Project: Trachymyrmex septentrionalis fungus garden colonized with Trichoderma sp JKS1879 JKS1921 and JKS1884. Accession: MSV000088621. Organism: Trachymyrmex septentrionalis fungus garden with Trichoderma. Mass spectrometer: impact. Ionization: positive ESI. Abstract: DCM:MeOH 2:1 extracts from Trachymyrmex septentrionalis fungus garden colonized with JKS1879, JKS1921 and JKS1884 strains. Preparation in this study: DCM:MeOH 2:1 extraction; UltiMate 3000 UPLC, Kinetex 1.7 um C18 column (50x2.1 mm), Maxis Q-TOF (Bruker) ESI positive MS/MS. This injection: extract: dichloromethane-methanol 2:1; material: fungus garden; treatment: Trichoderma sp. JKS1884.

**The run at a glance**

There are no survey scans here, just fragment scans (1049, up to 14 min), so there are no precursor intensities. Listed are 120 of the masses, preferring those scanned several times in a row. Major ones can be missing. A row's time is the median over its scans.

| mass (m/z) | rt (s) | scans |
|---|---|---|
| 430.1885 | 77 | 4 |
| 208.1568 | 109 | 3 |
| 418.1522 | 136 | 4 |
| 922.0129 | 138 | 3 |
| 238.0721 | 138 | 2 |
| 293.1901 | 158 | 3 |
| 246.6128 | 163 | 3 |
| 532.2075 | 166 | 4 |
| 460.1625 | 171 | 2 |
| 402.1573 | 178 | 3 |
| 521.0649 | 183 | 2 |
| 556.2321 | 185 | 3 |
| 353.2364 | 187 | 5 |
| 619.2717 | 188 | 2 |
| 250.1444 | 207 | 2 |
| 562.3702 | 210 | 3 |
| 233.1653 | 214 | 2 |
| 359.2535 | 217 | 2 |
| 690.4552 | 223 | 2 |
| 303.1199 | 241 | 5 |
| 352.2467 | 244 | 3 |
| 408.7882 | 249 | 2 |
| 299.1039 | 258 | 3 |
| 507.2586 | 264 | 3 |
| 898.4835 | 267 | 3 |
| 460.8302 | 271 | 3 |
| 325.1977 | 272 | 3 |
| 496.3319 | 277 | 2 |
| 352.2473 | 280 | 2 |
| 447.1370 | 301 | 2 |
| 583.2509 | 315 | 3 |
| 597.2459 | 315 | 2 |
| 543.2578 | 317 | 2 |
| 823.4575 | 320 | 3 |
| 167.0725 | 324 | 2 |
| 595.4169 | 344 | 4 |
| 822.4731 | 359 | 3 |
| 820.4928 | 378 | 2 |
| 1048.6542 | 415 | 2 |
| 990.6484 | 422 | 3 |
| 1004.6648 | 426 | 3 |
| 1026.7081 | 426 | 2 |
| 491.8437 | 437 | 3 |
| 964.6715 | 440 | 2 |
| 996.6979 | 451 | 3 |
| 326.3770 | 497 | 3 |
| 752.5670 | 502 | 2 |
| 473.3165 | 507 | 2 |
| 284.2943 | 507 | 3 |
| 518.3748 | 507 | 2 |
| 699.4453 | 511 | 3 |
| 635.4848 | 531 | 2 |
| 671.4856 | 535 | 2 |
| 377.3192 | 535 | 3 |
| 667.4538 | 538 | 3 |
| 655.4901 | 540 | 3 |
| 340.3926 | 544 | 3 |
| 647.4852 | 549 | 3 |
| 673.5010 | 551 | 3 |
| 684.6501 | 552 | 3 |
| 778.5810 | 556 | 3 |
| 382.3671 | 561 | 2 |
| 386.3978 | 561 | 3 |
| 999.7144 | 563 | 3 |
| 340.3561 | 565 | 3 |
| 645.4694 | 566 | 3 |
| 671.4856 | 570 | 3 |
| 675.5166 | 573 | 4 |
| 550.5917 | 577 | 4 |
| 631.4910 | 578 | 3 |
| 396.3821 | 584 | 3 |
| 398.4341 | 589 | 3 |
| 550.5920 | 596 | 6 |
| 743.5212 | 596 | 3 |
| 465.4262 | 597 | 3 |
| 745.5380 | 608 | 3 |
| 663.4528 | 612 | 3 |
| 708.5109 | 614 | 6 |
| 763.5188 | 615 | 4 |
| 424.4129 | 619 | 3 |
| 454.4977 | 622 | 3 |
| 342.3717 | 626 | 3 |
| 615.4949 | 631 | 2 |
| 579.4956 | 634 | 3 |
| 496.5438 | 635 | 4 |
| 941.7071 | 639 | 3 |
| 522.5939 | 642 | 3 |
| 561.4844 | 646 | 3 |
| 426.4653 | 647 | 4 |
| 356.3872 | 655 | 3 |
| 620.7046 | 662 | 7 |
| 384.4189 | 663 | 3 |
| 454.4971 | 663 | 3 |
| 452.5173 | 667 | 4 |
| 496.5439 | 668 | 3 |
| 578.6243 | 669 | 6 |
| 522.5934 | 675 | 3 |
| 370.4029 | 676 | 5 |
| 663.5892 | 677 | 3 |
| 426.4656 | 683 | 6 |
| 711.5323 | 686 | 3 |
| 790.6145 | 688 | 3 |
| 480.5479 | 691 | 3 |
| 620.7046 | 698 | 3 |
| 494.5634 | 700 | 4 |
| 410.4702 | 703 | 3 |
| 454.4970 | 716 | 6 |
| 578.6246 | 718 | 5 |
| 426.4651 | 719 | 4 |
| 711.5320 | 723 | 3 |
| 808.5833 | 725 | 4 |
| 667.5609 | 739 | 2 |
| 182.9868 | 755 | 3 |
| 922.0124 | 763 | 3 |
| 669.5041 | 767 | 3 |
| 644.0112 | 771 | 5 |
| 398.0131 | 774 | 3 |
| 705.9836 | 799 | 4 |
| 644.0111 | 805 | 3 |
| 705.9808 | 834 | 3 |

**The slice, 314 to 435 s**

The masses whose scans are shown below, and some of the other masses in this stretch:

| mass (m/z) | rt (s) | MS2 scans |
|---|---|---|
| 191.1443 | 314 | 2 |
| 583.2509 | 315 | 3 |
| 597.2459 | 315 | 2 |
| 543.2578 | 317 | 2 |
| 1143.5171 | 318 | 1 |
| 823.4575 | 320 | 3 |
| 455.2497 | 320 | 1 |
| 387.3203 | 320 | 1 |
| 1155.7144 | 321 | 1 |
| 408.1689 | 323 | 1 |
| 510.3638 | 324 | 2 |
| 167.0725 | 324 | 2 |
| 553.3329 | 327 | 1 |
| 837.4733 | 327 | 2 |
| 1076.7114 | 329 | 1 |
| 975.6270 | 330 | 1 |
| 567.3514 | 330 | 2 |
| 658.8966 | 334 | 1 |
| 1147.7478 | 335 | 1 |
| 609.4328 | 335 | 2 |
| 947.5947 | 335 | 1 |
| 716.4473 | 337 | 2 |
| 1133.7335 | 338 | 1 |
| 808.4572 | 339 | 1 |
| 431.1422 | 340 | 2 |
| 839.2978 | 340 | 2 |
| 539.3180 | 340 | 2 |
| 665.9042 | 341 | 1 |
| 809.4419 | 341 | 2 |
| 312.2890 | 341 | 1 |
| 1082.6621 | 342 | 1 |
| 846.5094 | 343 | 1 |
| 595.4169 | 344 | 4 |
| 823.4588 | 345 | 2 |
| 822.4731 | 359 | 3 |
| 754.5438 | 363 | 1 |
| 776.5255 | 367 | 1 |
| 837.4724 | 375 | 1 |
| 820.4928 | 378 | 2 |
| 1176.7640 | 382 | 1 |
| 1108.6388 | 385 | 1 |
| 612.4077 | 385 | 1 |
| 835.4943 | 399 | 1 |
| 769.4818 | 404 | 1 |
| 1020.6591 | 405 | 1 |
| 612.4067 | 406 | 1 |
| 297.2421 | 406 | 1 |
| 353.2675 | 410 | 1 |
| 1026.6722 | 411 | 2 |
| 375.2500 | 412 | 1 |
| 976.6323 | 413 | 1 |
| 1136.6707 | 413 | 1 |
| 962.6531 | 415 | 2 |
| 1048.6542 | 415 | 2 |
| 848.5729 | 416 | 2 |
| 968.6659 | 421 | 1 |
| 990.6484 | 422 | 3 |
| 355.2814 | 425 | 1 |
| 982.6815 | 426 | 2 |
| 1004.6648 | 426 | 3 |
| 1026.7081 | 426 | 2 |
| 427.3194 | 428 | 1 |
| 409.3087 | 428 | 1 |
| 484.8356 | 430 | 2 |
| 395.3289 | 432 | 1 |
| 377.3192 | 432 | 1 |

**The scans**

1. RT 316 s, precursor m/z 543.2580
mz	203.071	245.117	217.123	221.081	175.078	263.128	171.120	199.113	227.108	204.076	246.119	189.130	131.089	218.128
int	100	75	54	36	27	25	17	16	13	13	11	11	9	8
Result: Ion formula probably C30H39O9+.
Peak formulas, by exact mass:
263.128 C15H19O4+
245.117 C15H17O3+
227.108 C15H15O2+
221.081 C12H13O4+
217.123 C14H17O2+
203.071 C12H11O3+
199.113 C14H15O+
175.078 C11H11O2+
Possible structures for C30H40O10 [M+H-H2O]+ (probability):
aspergilloid A, CC(C)C1CCC2=C(C(=O)OC2)C1C=C(CO)C(=O)OCC1(O)CCC(C(C)C)C2C=C(C(=O)O)COC(=O)C21 6%
CC(C)C1CCC(O)(COC(=O)C2=CC3C(C(C)C)CCC4(CO4)C3C(=O)OC2)C2C(=O)OCC(C(=O)O)=CC12 4%
other 90%

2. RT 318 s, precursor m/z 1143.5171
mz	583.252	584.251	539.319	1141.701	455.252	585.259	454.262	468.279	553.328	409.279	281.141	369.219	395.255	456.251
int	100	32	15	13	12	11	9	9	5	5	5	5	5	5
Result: The ion is C60H80NaO20+. This ion alone may not settle the call. Much of the strong signal is not assigned to this ion.

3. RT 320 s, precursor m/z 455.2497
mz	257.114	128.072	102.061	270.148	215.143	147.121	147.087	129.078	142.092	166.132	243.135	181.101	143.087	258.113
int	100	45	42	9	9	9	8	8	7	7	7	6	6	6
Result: By mass alone: 143.087 C11H11+, 128.072 C6H10NO2+.

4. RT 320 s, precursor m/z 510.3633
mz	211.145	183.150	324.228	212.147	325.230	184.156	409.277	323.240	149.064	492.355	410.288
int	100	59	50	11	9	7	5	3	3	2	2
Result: Ion formula probably C26H48N5O5+.
Peak formulas, by exact mass:
211.145 C11H19N2O2+
183.150 C10H19N2O+

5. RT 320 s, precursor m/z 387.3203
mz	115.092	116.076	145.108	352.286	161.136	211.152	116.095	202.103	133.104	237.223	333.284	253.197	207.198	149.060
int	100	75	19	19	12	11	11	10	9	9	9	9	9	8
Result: The ion is C21H43N2O4+. Much of the strong signal is not assigned to this ion.

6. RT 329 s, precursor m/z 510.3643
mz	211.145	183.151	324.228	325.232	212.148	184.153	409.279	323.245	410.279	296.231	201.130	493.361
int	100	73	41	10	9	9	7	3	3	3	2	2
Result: Ion formula probably C26H48N5O5+.
Peak formulas, by exact mass:
211.145 C11H19N2O2+
183.151 C10H19N2O+

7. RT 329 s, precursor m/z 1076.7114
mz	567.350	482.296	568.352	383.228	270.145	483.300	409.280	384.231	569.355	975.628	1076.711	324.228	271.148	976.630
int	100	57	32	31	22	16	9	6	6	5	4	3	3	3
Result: Ion formula probably C53H94N11O12+. Much of the strong signal is not assigned to this ion.

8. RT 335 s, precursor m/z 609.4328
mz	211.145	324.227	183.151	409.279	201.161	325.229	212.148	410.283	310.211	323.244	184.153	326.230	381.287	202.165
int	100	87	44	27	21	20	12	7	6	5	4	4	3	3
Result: Ion C31H57N6O6+, likely [M+H]+ of C31H56N6O6; structure open.
Peak formulas, by exact mass:
409.279 C16H37N6O6+
324.227 C12H30N5O5+
310.211 C11H28N5O5+
211.145 C11H19N2O2+
201.161 C10H21N2O2+
183.151 C10H19N2O+
Possible structures for C31H56N6O6 [M+H]+ (probability):
CCC(C)C(NC(=O)C1CCCN1)C(=O)NC(CC(C)C)C(=O)NC(C)(C)C(=O)N1CCCC1C(=O)NC(CO)C(C)C 13%
other 87%

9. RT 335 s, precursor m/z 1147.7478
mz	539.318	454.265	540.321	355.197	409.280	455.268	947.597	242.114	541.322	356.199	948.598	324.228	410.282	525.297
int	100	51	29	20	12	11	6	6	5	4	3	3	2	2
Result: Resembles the [M+H]+ spectrum of Trichodermide D (CCC(C)C(NC(=O)C(CCC(N)=O)NC(=O)C(C)(C)NC(C)=O)C(=O)NC(C(=O)NC(C)(C)C(=O)N1CCCC1C(=O)NC(C(=O)NC(CC(C)C)C(=O)NC(C)(C)C(=O)N1CCCC1C(=O)NC(CO)C(C)C)C(C)CC)C(C)C, m/z 1161.7606); the precursor differs by -CH2. 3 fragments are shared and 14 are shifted. So [M+H]+ of C56H98N12O13. Reads as one CH2 fewer (demethylated form or lower homolog).

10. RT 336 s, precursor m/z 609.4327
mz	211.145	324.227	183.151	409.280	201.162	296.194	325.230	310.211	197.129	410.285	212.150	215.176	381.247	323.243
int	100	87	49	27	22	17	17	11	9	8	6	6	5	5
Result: Ion C31H57N6O6+, likely [M+H]+ of C31H56N6O6; structure open.
Peak formulas, by exact mass:
409.280 C16H37N6O6+
381.247 C14H33N6O6+
310.211 C11H28N5O5+
296.194 C10H26N5O5+
215.176 C11H23N2O2+
211.145 C11H19N2O2+
201.162 C10H21N2O2+
197.129 C10H17N2O2+
183.151 C10H19N2O+
Possible structures for C31H56N6O6 [M+H]+ (probability):
CCC(C)C(NC(=O)C1CCCN1)C(=O)NC(CC(C)C)C(=O)NC(C)(C)C(=O)N1CCCC1C(=O)NC(CO)C(C)C 13%
other 87%

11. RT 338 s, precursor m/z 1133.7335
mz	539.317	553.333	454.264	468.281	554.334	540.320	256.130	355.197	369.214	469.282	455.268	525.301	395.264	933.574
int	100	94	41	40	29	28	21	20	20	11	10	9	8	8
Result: Ion C55H97N12O13+, likely [M+H]+ of C55H96N12O13; structure open. Much of the strong signal is not assigned to this ion.

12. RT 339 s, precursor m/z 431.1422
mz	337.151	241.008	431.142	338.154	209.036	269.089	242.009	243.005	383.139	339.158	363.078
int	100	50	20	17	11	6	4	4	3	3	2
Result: Ion formula probably C20H28N2NaO3S2+.

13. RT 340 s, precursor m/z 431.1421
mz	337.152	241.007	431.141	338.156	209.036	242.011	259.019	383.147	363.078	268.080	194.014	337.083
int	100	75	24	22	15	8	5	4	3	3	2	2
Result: Ion formula probably C20H28N2NaO3S2+.

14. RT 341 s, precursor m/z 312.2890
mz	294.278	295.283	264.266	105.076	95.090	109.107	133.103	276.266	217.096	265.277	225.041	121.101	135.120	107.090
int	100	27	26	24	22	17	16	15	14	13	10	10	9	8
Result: The ion is C19H38NO2+.

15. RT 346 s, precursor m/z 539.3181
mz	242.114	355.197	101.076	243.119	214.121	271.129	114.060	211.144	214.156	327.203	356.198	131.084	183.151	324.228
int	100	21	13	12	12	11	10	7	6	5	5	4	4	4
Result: Ion formula probably C25H43N6O7+.
Peak formulas, by exact mass:
271.129 C12H19N2O5+
214.156 C10H20N3O2+
211.144 C11H19N2O2+
183.151 C10H19N2O+

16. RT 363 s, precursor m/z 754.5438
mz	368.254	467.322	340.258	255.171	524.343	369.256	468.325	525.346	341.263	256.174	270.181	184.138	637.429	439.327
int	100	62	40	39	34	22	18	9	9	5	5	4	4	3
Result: Tentatively Hypocrin NPDG C, CCCCCCCC(=O)NC(C)(C)C(=O)NCC(=O)NC(CC(C)C)C(=O)NC(C)(C)C(=O)NCC(=O)NC(C(=O)NC(CO)CC(C)C)C(C)CC or a related isomer (C38H71N7O8, [M+H]+).
Peak formulas, by exact mass:
340.258 C13H34N5O5+

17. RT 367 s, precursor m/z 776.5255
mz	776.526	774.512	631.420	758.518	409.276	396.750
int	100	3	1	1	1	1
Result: Comes out with scan 16, and together they fit one molecule, C38H71N7O8, as [M+H]+ there and [M+Na]+ here. That would make the ion C38H71N7NaO8+.

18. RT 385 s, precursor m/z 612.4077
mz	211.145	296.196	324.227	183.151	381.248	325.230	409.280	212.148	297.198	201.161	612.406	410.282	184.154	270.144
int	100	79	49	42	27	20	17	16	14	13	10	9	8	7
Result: The ion is C29H54N7O7+.
Peak formulas, by exact mass:
612.406 C29H54N7O7+ (precursor)
409.280 C16H37N6O6+
381.248 C14H33N6O6+
211.145 C11H19N2O2+
201.161 C10H21N2O2+
183.151 C10H19N2O+

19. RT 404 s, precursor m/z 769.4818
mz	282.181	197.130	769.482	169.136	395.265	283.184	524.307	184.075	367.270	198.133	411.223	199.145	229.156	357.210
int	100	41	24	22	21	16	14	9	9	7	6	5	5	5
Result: Ion formula probably C36H65N8O10+.
Peak formulas, by exact mass:
769.482 C36H65N8O10+ (precursor)
229.156 C11H21N2O3+
199.145 C10H19N2O2+
197.130 C10H17N2O2+
169.136 C9H17N2O+

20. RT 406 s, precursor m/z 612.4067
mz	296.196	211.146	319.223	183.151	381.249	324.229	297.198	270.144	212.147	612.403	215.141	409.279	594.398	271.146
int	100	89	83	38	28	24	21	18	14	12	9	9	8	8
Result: The ion is C29H54N7O7+.
Peak formulas, by exact mass:
594.398 C29H52N7O6+ loss of H2O
381.249 C14H33N6O6+
324.229 C17H30N3O3+
296.196 C10H26N5O5+
215.141 C10H19N2O3+
211.146 C11H19N2O2+
183.151 C10H19N2O+

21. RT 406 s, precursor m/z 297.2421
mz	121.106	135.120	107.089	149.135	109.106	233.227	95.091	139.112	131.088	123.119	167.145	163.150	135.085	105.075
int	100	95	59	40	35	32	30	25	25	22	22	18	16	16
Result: Ion formula probably C18H33O3+. This scan alone may not settle the call. Much of the strong signal is not assigned to this ion.

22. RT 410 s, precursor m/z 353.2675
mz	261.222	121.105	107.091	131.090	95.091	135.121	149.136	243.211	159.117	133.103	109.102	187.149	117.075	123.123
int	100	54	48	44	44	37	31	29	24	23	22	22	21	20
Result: The ion is C21H37O4+. This scan alone may not settle the call. Much of the strong signal is not assigned to this ion.

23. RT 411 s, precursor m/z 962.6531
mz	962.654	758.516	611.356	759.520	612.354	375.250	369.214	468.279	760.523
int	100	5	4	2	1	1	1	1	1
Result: Ion formula probably C52H93NNaO13+.
Peak formulas, by exact mass:
962.654 C52H93NNaO13+ (precursor)
758.516 C42H73NNaO9+
468.279 C28H38NO5+
375.250 C21H36NaO4+
369.214 C16H33O9+

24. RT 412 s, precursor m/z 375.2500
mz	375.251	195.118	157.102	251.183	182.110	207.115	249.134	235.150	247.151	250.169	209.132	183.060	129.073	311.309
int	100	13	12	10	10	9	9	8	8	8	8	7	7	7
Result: Ion formula probably C21H36NaO4+. This ion alone may not settle the call.

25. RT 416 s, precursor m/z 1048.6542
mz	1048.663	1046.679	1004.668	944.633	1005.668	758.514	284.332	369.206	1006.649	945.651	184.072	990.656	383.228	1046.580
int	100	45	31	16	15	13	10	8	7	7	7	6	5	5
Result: Losses from the precursor: C2H2O to 1006.649, CO2 to 1004.668.

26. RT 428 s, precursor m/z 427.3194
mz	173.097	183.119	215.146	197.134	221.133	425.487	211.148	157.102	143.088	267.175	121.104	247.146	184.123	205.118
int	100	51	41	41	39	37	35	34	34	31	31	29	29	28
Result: Ion formula probably C28H43O3+.
Peak formulas, by exact mass:
267.175 C19H23O+
221.133 C17H17+
211.148 C16H19+
197.134 C15H17+
183.119 C14H15+
173.097 C12H13O+
157.102 C12H13+

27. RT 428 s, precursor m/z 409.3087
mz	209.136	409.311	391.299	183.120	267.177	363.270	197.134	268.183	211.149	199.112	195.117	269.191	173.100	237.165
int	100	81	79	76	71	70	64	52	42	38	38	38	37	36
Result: Ion formula probably C28H41O2+.

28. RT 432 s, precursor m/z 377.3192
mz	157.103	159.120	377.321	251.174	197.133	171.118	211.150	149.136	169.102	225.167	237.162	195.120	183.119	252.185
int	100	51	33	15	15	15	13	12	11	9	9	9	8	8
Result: By mass alone: 171.118 C13H15+, 169.102 C13H13+, 157.103 C12H13+.

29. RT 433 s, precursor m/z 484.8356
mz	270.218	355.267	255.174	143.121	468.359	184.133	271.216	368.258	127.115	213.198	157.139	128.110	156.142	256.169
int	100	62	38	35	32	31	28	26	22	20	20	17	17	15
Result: Unassigned.

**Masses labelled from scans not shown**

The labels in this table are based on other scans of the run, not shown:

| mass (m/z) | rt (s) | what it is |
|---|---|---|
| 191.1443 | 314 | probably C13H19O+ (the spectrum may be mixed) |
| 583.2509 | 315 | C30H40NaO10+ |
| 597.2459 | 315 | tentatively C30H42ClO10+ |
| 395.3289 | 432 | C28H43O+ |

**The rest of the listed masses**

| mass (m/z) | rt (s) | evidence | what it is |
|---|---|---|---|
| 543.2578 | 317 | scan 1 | tentatively C30H39O9+ |
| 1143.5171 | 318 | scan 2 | probably C60H80NaO20+ (the spectrum may be mixed) |
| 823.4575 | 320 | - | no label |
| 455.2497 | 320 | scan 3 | no label |
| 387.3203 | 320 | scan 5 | probably C21H43N2O4+ (the spectrum may be mixed) |
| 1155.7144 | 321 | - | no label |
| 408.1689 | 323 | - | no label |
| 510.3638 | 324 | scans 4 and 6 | tentatively C26H48N5O5+ |
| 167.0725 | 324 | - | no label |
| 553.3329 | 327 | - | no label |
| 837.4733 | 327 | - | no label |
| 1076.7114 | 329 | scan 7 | tentatively C53H94N11O12+ (the spectrum may be mixed) |
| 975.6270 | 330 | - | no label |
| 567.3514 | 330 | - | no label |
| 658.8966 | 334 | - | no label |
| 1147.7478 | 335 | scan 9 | probably C56H98N12O13 [M+H]+ |
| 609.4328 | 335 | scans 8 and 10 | probably C31H56N6O6 [M+H]+ |
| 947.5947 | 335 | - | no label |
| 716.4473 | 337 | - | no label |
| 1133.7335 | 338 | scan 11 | probably C55H96N12O13 [M+H]+ (the spectrum may be mixed) |
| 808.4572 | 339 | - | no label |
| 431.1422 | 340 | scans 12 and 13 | tentatively C20H28N2NaO3S2+ |
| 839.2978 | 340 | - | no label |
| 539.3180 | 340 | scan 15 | tentatively C25H43N6O7+ |
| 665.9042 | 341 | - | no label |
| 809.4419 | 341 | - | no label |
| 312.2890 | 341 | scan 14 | probably C19H38NO2+ |
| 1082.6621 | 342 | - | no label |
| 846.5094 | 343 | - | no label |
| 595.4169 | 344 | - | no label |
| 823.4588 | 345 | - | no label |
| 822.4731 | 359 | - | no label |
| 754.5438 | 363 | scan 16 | tentatively Hypocrin NPDG C or an isomer, C38H71N7O8 [M+H]+ |
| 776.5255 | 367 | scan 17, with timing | probably [M+Na]+ of the molecule that gives 754.5438 (tentatively Hypocrin NPDG C or an isomer) |
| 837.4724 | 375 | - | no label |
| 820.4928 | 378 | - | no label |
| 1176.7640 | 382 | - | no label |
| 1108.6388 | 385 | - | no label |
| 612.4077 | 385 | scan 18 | C29H54N7O7+ |
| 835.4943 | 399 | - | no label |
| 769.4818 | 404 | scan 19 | tentatively C36H65N8O10+ |
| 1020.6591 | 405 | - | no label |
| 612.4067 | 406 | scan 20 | C29H54N7O7+ |
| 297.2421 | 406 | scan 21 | tentatively C18H33O3+ (the spectrum may be mixed) |
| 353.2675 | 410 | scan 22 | probably C21H37O4+ (the spectrum may be mixed) |
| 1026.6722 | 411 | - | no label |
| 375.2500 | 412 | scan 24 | tentatively C21H36NaO4+ |
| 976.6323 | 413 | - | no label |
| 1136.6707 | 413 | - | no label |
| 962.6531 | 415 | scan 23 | tentatively C52H93NNaO13+ |
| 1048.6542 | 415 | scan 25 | no label |
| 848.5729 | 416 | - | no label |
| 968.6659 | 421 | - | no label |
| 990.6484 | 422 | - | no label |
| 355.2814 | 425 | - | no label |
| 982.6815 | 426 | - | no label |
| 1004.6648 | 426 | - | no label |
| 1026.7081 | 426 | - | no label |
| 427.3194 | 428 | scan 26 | tentatively C28H43O3+ |
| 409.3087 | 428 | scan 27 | tentatively C28H41O2+ |
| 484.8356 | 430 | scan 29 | no label |
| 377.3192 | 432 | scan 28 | no label |

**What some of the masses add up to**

- At 363 s, 2 masses probably come from one molecule, tentatively Hypocrin NPDG C or an isomer (C38H71N7O8): 754.5438 [M+H]+ and 776.5255 [M+Na]+.